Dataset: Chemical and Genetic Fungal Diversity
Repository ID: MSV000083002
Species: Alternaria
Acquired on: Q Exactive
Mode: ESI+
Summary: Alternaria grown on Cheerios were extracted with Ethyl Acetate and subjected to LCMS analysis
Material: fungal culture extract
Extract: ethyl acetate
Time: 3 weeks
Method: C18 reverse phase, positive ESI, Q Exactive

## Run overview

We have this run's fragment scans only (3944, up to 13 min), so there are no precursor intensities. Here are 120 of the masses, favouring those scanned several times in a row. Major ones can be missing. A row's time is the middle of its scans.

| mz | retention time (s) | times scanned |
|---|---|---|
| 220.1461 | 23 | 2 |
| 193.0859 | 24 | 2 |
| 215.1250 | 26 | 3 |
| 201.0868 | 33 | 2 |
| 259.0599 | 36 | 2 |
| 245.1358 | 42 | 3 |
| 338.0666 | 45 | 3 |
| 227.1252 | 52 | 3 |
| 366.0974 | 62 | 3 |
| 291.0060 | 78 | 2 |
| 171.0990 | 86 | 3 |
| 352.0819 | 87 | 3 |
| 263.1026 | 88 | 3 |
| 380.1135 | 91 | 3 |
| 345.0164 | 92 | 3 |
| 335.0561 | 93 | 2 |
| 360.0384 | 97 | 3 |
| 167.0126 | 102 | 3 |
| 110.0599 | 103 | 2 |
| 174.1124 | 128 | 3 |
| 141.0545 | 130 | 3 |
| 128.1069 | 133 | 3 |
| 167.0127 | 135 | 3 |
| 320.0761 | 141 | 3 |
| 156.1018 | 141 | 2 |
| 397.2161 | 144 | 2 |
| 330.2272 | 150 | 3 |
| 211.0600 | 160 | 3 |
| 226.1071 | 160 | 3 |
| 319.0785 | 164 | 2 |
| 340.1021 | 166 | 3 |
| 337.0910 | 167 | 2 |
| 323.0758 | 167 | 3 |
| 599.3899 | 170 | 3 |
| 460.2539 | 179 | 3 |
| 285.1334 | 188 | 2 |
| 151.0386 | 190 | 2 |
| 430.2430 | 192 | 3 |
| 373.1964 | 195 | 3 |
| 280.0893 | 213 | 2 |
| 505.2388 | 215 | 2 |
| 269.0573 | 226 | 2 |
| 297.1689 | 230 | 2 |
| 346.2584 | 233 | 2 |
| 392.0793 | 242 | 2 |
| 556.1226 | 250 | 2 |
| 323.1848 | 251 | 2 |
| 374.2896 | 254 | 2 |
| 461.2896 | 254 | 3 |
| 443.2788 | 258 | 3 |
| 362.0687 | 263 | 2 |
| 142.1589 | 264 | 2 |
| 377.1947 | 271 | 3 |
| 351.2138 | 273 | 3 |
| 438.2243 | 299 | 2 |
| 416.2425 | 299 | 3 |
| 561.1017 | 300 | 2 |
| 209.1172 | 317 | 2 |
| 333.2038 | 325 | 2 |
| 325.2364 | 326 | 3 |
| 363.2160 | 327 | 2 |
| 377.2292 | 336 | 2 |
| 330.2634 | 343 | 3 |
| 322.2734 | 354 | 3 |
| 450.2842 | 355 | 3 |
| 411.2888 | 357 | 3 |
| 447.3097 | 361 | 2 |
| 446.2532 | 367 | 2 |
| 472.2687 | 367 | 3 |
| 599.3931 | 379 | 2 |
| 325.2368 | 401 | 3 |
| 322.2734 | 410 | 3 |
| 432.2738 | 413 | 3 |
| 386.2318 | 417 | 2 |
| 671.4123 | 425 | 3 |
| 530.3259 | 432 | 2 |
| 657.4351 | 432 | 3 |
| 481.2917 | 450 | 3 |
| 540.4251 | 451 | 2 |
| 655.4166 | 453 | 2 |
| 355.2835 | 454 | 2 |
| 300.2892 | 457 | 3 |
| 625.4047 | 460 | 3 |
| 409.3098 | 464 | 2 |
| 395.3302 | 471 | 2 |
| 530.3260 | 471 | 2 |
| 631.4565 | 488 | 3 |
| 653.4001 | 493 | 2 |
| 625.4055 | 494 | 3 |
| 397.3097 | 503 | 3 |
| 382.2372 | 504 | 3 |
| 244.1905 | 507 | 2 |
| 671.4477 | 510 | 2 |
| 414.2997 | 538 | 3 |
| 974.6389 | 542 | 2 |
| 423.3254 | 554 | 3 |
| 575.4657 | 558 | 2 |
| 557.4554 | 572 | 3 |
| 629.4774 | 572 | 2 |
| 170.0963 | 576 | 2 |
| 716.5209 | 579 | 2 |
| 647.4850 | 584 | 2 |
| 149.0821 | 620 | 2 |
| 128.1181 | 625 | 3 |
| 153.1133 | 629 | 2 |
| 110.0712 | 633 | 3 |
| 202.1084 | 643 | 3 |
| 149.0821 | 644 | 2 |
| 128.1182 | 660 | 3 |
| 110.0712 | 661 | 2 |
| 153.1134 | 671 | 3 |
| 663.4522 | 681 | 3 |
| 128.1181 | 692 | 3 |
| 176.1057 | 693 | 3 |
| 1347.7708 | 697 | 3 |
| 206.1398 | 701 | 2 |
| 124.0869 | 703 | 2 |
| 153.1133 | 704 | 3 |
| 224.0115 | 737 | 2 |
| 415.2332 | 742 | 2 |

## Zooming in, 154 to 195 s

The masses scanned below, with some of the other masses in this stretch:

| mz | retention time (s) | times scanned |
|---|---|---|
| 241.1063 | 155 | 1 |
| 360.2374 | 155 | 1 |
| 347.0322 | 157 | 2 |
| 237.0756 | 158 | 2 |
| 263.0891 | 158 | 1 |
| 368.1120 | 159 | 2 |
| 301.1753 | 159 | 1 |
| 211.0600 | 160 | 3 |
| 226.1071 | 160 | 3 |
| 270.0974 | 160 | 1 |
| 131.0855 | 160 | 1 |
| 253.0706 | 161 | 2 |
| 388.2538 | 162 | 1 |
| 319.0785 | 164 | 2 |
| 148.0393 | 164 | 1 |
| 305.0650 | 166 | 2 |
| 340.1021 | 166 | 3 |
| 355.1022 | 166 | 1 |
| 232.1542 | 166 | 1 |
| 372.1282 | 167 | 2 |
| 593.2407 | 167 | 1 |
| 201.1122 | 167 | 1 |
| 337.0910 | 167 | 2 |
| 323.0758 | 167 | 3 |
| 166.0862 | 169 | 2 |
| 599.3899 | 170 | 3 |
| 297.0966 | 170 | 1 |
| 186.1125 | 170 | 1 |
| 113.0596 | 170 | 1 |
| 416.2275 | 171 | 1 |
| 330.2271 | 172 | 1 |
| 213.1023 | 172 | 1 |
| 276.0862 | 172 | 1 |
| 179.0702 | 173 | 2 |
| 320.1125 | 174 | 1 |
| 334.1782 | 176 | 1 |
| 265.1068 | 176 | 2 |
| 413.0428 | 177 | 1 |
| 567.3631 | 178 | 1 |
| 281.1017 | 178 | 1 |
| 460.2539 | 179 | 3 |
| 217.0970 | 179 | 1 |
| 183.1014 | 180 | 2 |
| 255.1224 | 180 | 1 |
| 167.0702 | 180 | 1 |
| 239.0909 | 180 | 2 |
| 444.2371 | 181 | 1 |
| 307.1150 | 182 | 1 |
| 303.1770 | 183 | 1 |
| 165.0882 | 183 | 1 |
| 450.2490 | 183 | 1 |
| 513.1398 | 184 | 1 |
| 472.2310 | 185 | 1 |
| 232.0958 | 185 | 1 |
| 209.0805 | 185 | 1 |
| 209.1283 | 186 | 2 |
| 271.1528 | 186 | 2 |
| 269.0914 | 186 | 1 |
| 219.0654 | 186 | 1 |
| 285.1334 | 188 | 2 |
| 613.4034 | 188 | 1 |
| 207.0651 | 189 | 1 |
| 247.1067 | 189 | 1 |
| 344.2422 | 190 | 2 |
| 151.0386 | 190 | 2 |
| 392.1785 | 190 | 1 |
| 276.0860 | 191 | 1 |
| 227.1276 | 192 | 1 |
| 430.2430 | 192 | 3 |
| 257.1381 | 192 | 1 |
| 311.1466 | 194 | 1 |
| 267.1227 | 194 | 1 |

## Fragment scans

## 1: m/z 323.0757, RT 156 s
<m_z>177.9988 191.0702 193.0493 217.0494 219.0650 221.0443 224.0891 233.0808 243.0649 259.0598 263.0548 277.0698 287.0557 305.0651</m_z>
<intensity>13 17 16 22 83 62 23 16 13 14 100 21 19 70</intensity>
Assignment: The ion is C15H15O8+.
Peak formulas, by exact mass:
  305.0651 C15H13O7+
  287.0557 C15H11O6+
  277.0698 C14H13O6+
  263.0548 C13H11O6+
  259.0598 C14H11O5+
  243.0649 C14H11O4+
  233.0808 C13H13O4+
  221.0443 C11H9O5+
  219.0650 C12H11O4+
  217.0494 C12H9O4+
  193.0493 C10H9O4+
  191.0702 C11H11O3+

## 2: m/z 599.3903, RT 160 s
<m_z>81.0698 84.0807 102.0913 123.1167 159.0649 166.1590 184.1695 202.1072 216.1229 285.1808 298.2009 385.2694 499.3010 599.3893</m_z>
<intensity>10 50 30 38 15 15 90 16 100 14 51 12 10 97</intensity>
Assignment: Ion formula probably C31H55N2O9+.
Peak formulas, by exact mass:
  599.3893 C31H55N2O9+ precursor
  499.3010 C25H43N2O8+
  385.2694 C20H37N2O5+
  298.2009 C16H28NO4+
  285.1808 C14H25N2O4+
  216.1229 C10H18NO4+
  202.1072 C9H16NO4+
  184.1695 C11H22NO+
  166.1590 C11H20N+
  159.0649 C7H11O4+
  123.1167 C9H15+
  102.0913 C5H12NO+
  84.0807 C5H10N+
  81.0698 C6H9+

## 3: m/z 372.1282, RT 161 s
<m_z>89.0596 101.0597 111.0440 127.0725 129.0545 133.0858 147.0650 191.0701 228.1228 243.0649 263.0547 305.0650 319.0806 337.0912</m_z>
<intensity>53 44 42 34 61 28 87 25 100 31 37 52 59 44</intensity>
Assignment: The ion is C16H22NO9+.
Peak formulas, by exact mass:
  337.0912 C16H17O8+
  319.0806 C16H15O7+
  305.0650 C15H13O7+
  263.0547 C13H11O6+
  243.0649 C14H11O4+
  228.1228 C11H18NO4+
  191.0701 C11H11O3+
  147.0650 C6H11O4+
  133.0858 C6H13O3+
  129.0545 C6H9O3+
  111.0440 C6H7O2+
  101.0597 C5H9O2+
  89.0596 C4H9O2+

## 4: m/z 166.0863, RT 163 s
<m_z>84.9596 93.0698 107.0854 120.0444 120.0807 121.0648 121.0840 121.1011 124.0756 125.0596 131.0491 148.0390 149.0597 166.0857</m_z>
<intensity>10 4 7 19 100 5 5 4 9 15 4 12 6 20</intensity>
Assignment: The ion is C9H12NO2+.
Peak formulas, by exact mass:
  166.0857 C9H12NO2+ precursor
  149.0597 C9H9O2+
  125.0596 C7H9O2+
  124.0756 C7H10NO+
  121.0648 C8H9O+
  120.0807 C8H10N+
  120.0444 C7H6NO+
  107.0854 C8H11+

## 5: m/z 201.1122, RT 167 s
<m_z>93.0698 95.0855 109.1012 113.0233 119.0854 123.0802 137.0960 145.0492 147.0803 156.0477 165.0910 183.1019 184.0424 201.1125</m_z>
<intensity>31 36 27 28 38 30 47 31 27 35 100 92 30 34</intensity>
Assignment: The ion is best explained as C10H17O4+.
Peak formulas, by exact mass:
  201.1125 C10H17O4+ precursor
  183.1019 C10H15O3+
  165.0910 C10H13O2+
  147.0803 C10H11O+
  145.0492 C6H9O4+
  137.0960 C9H13O+
  123.0802 C8H11O+
  119.0854 C9H11+
  113.0233 C5H5O3+
  109.1012 C8H13+
  95.0855 C7H11+
  93.0698 C7H9+

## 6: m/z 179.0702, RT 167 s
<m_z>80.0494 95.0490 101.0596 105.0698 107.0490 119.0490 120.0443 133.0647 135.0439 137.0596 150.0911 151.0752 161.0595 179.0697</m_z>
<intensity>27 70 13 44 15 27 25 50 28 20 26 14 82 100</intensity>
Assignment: The ion is C10H11O3+.
Peak formulas, by exact mass:
  179.0697 C10H11O3+ precursor
  161.0595 C10H9O2+
  151.0752 C9H11O2+
  137.0596 C8H9O2+
  135.0439 C8H7O2+
  133.0647 C9H9O+
  119.0490 C8H7O+
  107.0490 C7H7O+
  105.0698 C8H9+
  95.0490 C6H7O+

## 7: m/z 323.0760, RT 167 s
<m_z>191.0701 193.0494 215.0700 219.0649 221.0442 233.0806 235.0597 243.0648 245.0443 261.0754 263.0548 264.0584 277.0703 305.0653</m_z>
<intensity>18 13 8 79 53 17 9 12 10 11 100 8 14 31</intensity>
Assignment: The ion is C15H15O8+.
Peak formulas, by exact mass:
  305.0653 C15H13O7+
  277.0703 C14H13O6+
  263.0548 C13H11O6+
  261.0754 C14H13O5+
  245.0443 C13H9O5+
  243.0648 C14H11O4+
  235.0597 C12H11O5+
  233.0806 C13H13O4+
  221.0442 C11H9O5+
  219.0649 C12H11O4+
  215.0700 C13H11O3+
  193.0494 C10H9O4+
  191.0701 C11H11O3+

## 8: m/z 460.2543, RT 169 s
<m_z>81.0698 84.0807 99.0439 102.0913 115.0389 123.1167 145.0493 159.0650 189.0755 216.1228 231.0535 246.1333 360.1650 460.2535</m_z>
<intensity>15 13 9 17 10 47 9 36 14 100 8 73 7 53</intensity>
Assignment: Likely formula C22H37NO9 ([M+H]+, ion C22H38NO9+).
Peak formulas, by exact mass:
  460.2535 C22H38NO9+ precursor
  360.1650 C16H26NO8+
  246.1333 C11H20NO5+
  216.1228 C10H18NO4+
  189.0755 C8H13O5+
  159.0650 C7H11O4+
  145.0493 C6H9O4+
  123.1167 C9H15+
  115.0389 C5H7O3+
  102.0913 C5H12NO+
  99.0439 C5H7O2+
  84.0807 C5H10N+
  81.0698 C6H9+
Possible structures for C22H37NO9 [M+H]+ (probability):
  COC(=O)CCC(=O)OC1CC(C)(C)N(CCOC(=O)CCC(=O)OCCO)C(C)(C)C1 (in silico), p=20%
  none of these, p=80%

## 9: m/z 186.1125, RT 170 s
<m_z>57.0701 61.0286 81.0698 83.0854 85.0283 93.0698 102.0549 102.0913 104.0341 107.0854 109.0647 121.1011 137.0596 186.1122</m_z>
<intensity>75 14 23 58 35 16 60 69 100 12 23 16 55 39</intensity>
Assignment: The ion is C9H16NO3+.
Peak formulas, by exact mass:
  186.1122 C9H16NO3+ precursor
  137.0596 C8H9O2+
  109.0647 C7H9O+
  107.0854 C8H11+
  104.0341 C3H6NO3+
  102.0913 C5H12NO+
  102.0549 C4H8NO2+
  93.0698 C7H9+
  85.0283 C4H5O2+
  83.0854 C6H11+
  81.0698 C6H9+
  61.0286 C2H5O2+
  57.0701 C4H9+

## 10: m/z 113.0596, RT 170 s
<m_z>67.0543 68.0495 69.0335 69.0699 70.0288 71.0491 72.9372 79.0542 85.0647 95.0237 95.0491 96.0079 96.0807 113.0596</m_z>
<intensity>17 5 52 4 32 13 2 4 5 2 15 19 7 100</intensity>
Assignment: The ion is C6H9O2+.
Peak formulas, by exact mass:
  113.0596 C6H9O2+ precursor
  95.0491 C6H7O+
  85.0647 C5H9O+
  71.0491 C4H7O+
  69.0699 C5H9+
  69.0335 C4H5O+
  67.0543 C5H7+
Possible structures for C6H10O3 [M+H-H2O]+ (probability):
  (Hydroxyethyl)methacrylate, C=C(C)C(=O)OCCO, p=14%
  none of these, p=86%

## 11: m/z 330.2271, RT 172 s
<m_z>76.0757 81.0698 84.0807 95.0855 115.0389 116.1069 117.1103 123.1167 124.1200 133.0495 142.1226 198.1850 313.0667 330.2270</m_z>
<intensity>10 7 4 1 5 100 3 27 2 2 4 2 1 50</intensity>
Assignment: Likely formula C17H31NO5 ([M+H]+, ion C17H32NO5+). Class: Fatty Acyls.
Peak formulas, by exact mass:
  330.2270 C17H32NO5+ precursor
  142.1226 C8H16NO+
  123.1167 C9H15+
  116.1069 C6H14NO+
  115.0389 C5H7O3+
  84.0807 C5H10N+
  81.0698 C6H9+
  76.0757 C3H10NO+
Possible structures for C17H31NO5 [M+H]+ (probability):
  COCCN1C(C)(C)CC(OC(=O)CCCC(=O)O)CC1(C)C (in silico), p=9%
  COCCN1C(C)(C)CC(OC(=O)CCC(=O)OC)CC1(C)C (in silico), p=6%
  none of these, p=85%

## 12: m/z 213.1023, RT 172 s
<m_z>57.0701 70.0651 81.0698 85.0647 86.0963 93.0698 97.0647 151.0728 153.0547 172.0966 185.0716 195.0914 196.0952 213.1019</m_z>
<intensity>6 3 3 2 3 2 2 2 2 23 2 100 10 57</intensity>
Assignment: The ion is C13H13N2O+.
Peak formulas, by exact mass:
  213.1019 C13H13N2O+ precursor
  195.0914 C13H11N2+

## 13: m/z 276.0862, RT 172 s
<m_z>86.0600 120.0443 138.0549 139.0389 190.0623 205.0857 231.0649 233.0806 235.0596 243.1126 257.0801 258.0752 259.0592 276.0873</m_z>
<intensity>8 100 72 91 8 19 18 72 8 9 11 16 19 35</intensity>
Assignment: Likely formula C14H13NO5 ([M+H]+, ion C14H14NO5+).
Peak formulas, by exact mass:
  276.0873 C14H14NO5+ precursor
  259.0592 C14H11O5+
  258.0752 C14H12NO4+
  235.0596 C12H11O5+
  233.0806 C13H13O4+
  231.0649 C13H11O4+
  205.0857 C12H13O3+
  139.0389 C7H7O3+
  138.0549 C7H8NO2+
  120.0443 C7H6NO+
  86.0600 C4H8NO+

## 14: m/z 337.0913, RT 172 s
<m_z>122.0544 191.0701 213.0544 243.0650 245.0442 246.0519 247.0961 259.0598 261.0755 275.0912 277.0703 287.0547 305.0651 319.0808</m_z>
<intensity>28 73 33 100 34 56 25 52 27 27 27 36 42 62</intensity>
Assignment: The ion is C16H17O8+.
Peak formulas, by exact mass:
  319.0808 C16H15O7+
  305.0651 C15H13O7+
  287.0547 C15H11O6+
  277.0703 C14H13O6+
  275.0912 C15H15O5+
  261.0755 C14H13O5+
  259.0598 C14H11O5+
  247.0961 C14H15O4+
  246.0519 C13H10O5+•
  245.0442 C13H9O5+
  243.0650 C14H11O4+
  213.0544 C13H9O3+
  191.0701 C11H11O3+

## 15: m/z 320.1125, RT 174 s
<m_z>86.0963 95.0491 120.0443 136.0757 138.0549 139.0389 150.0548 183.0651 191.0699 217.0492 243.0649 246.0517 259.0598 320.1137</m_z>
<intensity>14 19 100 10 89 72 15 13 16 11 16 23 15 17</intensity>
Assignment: Likely formula C16H17NO6 ([M+H]+, ion C16H18NO6+).
Peak formulas, by exact mass:
  320.1137 C16H18NO6+ precursor
  259.0598 C14H11O5+
  246.0517 C13H10O5+•
  243.0649 C14H11O4+
  217.0492 C12H9O4+
  191.0699 C11H11O3+
  183.0651 C9H11O4+
  150.0548 C8H8NO2+
  139.0389 C7H7O3+
  138.0549 C7H8NO2+
  136.0757 C8H10NO+
  120.0443 C7H6NO+
  95.0491 C6H7O+
  86.0963 C5H12N+

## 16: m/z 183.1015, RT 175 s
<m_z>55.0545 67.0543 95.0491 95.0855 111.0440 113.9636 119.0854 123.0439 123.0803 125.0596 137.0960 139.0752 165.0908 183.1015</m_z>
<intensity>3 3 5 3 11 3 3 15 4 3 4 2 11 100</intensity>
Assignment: The ion is C10H15O3+.
Peak formulas, by exact mass:
  183.1015 C10H15O3+ precursor
  165.0908 C10H13O2+
  139.0752 C8H11O2+
  137.0960 C9H13O+
  125.0596 C7H9O2+
  123.0803 C8H11O+
  123.0439 C7H7O2+
  119.0854 C9H11+
  111.0440 C6H7O2+
  95.0855 C7H11+
  95.0491 C6H7O+
  67.0543 C5H7+
  55.0545 C4H7+

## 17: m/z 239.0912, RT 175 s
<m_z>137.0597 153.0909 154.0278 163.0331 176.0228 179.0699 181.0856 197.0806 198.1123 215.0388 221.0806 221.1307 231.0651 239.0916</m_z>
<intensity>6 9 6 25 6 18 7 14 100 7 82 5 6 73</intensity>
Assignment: Likely formula C12H14O5 ([M+H]+, ion C12H15O5+).

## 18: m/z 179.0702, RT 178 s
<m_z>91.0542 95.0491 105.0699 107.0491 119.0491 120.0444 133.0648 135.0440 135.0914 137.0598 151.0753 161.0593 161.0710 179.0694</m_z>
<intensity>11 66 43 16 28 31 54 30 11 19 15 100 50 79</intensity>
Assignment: The ion is C10H11O3+.
Peak formulas, by exact mass:
  179.0694 C10H11O3+ precursor
  161.0593 C10H9O2+
  151.0753 C9H11O2+
  137.0598 C8H9O2+
  135.0440 C8H7O2+
  133.0648 C9H9O+
  119.0491 C8H7O+
  107.0491 C7H7O+
  105.0699 C8H9+
  95.0491 C6H7O+
  91.0542 C7H7+

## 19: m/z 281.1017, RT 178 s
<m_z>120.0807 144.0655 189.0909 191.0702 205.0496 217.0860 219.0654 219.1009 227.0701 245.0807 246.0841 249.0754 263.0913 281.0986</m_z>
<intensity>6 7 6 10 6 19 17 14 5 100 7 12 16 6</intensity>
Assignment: Likely formula C14H16O6 ([M+H]+, ion C14H17O6+).
Peak formulas, by exact mass:
  281.0986 C14H17O6+ precursor
  263.0913 C14H15O5+
  249.0754 C13H13O5+
  245.0807 C14H13O4+
  227.0701 C14H11O3+
  219.1009 C13H15O3+
  219.0654 C12H11O4+
  217.0860 C13H13O3+
  205.0496 C11H9O4+
  191.0702 C11H11O3+
  189.0909 C12H13O2+

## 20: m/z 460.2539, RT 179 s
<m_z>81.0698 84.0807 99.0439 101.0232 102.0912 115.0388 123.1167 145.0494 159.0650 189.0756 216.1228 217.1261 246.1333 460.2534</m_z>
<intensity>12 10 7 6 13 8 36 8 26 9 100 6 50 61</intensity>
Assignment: Ion formula probably C22H38NO9+.
Peak formulas, by exact mass:
  460.2534 C22H38NO9+ precursor
  246.1333 C11H20NO5+
  216.1228 C10H18NO4+
  189.0756 C8H13O5+
  159.0650 C7H11O4+
  145.0494 C6H9O4+
  123.1167 C9H15+
  115.0388 C5H7O3+
  102.0912 C5H12NO+
  101.0232 C4H5O3+
  99.0439 C5H7O2+
  84.0807 C5H10N+
  81.0698 C6H9+

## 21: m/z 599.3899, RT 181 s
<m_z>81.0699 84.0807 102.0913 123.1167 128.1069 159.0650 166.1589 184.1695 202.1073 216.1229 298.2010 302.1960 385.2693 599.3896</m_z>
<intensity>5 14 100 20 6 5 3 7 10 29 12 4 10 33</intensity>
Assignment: Candidate ion formulas, none certain: C31H55N2O9+ 0.63. If C31H55N2O9+: assigned product ions: 385.2693 C20H37N2O5+, 298.2010 C16H28NO4+, 216.1229 C10H18NO4+, 202.1073 C9H16NO4+, 184.1695 C11H22NO+, 159.0650 C7H11O4+, 128.1069 C7H14NO+, 123.1167 C9H15+, 102.0913 C5H12NO+, 84.0807 C5H10N+, 81.0699 C6H9+.

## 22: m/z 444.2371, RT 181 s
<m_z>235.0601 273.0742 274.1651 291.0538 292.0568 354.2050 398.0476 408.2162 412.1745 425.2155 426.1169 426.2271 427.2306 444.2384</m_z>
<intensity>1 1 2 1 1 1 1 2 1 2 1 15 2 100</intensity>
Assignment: Ion formula probably C25H34NO6+.
Peak formulas, by exact mass:
  444.2384 C25H34NO6+ precursor
  426.2271 C25H32NO5+
  408.2162 C25H30NO4+
  354.2050 C22H28NO3+
  274.1651 C13H24NO5+
  235.0601 C12H11O5+

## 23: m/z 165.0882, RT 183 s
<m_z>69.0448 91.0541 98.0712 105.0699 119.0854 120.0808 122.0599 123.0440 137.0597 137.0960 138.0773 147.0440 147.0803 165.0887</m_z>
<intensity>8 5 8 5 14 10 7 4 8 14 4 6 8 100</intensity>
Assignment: The ion is C6H9N6+. A better scan would help confirm this.

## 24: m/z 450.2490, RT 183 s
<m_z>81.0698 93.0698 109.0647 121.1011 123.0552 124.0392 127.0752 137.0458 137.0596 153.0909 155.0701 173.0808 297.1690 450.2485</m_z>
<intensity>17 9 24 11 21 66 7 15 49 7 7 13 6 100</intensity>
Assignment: Ion formula probably C24H36NO7+.
Peak formulas, by exact mass:
  450.2485 C24H36NO7+ precursor
  297.1690 C16H25O5+
  173.0808 C8H13O4+
  155.0701 C8H11O3+
  153.0909 C9H13O2+
  137.0596 C8H9O2+
  127.0752 C7H11O2+
  124.0392 C6H6NO2+
  109.0647 C7H9O+
  93.0698 C7H9+
  81.0698 C6H9+

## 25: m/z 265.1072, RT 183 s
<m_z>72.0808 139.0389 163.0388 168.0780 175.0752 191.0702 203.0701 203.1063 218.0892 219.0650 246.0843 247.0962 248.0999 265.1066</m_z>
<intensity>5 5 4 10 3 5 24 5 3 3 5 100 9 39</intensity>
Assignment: Likely formula C14H16O5 ([M+H]+, ion C14H17O5+).
Peak formulas, by exact mass:
  265.1066 C14H17O5+ precursor
  247.0962 C14H15O4+
  203.1063 C13H15O2+
  203.0701 C12H11O3+
  191.0702 C11H11O3+
  163.0388 C9H7O3+
  139.0389 C7H7O3+

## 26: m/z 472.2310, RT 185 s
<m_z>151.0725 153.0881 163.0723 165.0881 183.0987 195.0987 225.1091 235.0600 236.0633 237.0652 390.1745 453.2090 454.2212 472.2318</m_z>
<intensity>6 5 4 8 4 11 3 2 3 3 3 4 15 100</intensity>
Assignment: Losses from the precursor: H2O to 454.2212.

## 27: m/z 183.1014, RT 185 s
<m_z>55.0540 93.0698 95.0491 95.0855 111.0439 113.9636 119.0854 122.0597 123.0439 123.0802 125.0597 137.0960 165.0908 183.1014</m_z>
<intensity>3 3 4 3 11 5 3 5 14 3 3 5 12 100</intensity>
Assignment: The ion is C10H15O3+.
Peak formulas, by exact mass:
  183.1014 C10H15O3+ precursor
  165.0908 C10H13O2+
  137.0960 C9H13O+
  125.0597 C7H9O2+
  123.0802 C8H11O+
  123.0439 C7H7O2+
  119.0854 C9H11+
  111.0439 C6H7O2+
  95.0855 C7H11+
  95.0491 C6H7O+
  93.0698 C7H9+
  55.0540 C4H7+

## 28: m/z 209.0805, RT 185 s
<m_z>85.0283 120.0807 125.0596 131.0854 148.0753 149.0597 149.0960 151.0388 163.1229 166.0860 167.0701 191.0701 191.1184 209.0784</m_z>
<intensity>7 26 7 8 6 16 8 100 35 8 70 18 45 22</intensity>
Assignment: Losses from the precursor: H2O to 191.0701, C2H2O to 167.0701, C2H4O2 to 149.0597. By mass alone: 149.0960 C10H13O+, 131.0854 C10H11+, 125.0596 C7H9O2+, 85.0283 C4H5O2+.

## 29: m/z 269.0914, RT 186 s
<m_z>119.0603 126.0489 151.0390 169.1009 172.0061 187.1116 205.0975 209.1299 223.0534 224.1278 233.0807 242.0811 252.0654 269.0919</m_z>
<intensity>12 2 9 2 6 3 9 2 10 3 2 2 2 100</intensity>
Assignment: Ion formula probably C15H13N2O3+.

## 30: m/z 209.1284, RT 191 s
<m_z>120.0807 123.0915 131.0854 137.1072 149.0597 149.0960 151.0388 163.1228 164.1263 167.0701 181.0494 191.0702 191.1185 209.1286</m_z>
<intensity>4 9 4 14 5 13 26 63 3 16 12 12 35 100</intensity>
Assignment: The ion is C11H17N2O2+.
Peak formulas, by exact mass:
  209.1286 C11H17N2O2+ precursor
  191.1185 C11H15N2O+
  163.1228 C10H15N2+
  149.0960 C10H13O+
  149.0597 C9H9O2+
  137.1072 C8H13N2+
  131.0854 C10H11+
  123.0915 C7H11N2+
  120.0807 C8H10N+

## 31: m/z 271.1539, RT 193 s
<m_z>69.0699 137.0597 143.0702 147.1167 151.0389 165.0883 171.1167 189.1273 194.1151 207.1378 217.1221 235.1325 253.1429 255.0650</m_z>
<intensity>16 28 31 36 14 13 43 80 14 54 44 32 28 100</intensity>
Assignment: Ion formula probably C14H23O5+.
Peak formulas, by exact mass:
  253.1429 C14H21O4+
  235.1325 C14H19O3+
  217.1221 C14H17O2+
  207.1378 C13H19O2+
  189.1273 C13H17O+
  171.1167 C13H15+
  147.1167 C11H15+
  143.0702 C7H11O3+
  137.0597 C8H9O2+
  69.0699 C5H9+

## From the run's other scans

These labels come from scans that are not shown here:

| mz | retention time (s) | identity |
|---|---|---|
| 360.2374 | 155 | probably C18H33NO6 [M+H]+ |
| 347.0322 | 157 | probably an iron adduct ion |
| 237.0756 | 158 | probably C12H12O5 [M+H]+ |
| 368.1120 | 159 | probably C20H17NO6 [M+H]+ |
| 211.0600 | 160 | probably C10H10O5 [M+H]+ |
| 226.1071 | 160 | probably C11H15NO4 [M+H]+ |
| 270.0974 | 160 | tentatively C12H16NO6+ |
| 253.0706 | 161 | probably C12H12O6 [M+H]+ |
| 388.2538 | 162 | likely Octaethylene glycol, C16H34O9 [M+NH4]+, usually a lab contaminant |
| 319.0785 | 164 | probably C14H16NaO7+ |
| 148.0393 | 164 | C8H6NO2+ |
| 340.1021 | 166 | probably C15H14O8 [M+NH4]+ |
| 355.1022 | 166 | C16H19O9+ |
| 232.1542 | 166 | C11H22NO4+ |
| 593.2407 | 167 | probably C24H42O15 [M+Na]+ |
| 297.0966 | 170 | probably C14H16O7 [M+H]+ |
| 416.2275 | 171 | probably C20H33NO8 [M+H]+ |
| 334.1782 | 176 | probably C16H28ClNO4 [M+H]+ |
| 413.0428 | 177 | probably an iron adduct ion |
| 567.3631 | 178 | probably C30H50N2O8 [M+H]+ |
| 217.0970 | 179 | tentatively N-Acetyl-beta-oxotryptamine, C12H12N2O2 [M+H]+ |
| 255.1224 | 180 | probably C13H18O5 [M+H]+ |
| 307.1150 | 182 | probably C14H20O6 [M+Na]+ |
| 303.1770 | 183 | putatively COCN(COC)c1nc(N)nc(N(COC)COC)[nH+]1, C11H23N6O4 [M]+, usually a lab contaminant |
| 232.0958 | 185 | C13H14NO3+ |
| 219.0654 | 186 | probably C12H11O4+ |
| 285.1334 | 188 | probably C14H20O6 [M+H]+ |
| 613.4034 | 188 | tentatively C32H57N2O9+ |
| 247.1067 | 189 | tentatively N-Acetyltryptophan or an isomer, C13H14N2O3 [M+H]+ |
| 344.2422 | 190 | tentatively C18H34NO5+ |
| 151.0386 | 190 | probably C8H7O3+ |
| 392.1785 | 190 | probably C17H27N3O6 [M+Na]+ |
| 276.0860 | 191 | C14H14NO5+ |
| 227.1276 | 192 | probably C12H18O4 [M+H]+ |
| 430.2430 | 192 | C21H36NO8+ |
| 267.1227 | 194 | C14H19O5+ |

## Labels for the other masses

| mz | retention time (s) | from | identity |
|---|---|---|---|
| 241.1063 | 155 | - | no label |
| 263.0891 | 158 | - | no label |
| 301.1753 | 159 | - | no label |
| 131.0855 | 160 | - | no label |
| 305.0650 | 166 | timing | probably [M+H-H2O]+ of the molecule that gives 340.1021 (C15H14O8) |
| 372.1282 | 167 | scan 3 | C16H22NO9+ |
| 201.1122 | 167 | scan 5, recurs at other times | C10H17O4+ (perhaps background, or a peak's tail) |
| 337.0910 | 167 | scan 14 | C16H17O8+ |
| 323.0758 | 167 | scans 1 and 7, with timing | probably [M+H]+ of the molecule that gives 340.1021 (C15H14O8) |
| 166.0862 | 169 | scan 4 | C9H12NO2+ |
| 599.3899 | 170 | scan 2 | tentatively C31H55N2O9+ |
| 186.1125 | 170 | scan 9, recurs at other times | C9H16NO3+ (perhaps background, or a peak's tail) |
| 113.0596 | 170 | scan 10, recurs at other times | C6H9O2+ (perhaps background, or a peak's tail) |
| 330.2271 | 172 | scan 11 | probably C17H31NO5 [M+H]+ |
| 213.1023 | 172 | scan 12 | C13H13N2O+ |
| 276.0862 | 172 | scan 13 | probably C14H13NO5 [M+H]+ |
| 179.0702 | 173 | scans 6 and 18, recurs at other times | C10H11O3+ (perhaps background, or a peak's tail) |
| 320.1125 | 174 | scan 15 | probably C16H17NO6 [M+H]+ |
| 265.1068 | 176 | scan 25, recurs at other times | probably C14H16O5 [M+H]+ (perhaps background, or a peak's tail) |
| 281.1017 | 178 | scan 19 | probably C14H16O6 [M+H]+ |
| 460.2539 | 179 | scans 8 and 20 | probably C22H37NO9 [M+H]+ |
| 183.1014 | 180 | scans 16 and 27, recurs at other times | C10H15O3+ (perhaps background, or a peak's tail) |
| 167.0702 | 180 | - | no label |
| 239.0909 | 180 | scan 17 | probably C12H14O5 [M+H]+ |
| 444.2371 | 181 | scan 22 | tentatively C25H34NO6+ |
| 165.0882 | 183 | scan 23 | probably C6H9N6+ |
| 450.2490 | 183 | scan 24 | tentatively C24H36NO7+ |
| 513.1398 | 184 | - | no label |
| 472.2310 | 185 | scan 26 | no label |
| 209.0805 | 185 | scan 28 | no label |
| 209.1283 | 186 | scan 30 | C11H17N2O2+ |
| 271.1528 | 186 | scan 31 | tentatively C14H23O5+ |
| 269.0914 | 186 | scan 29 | tentatively C15H13N2O3+ |
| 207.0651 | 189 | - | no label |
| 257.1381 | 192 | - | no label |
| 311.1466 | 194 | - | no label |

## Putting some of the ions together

- At 166 s, 3 masses probably come from one molecule, C15H14O8: 340.1021 [M+NH4]+, 323.0758 [M+H]+ and 305.0650 [M+H-H2O]+.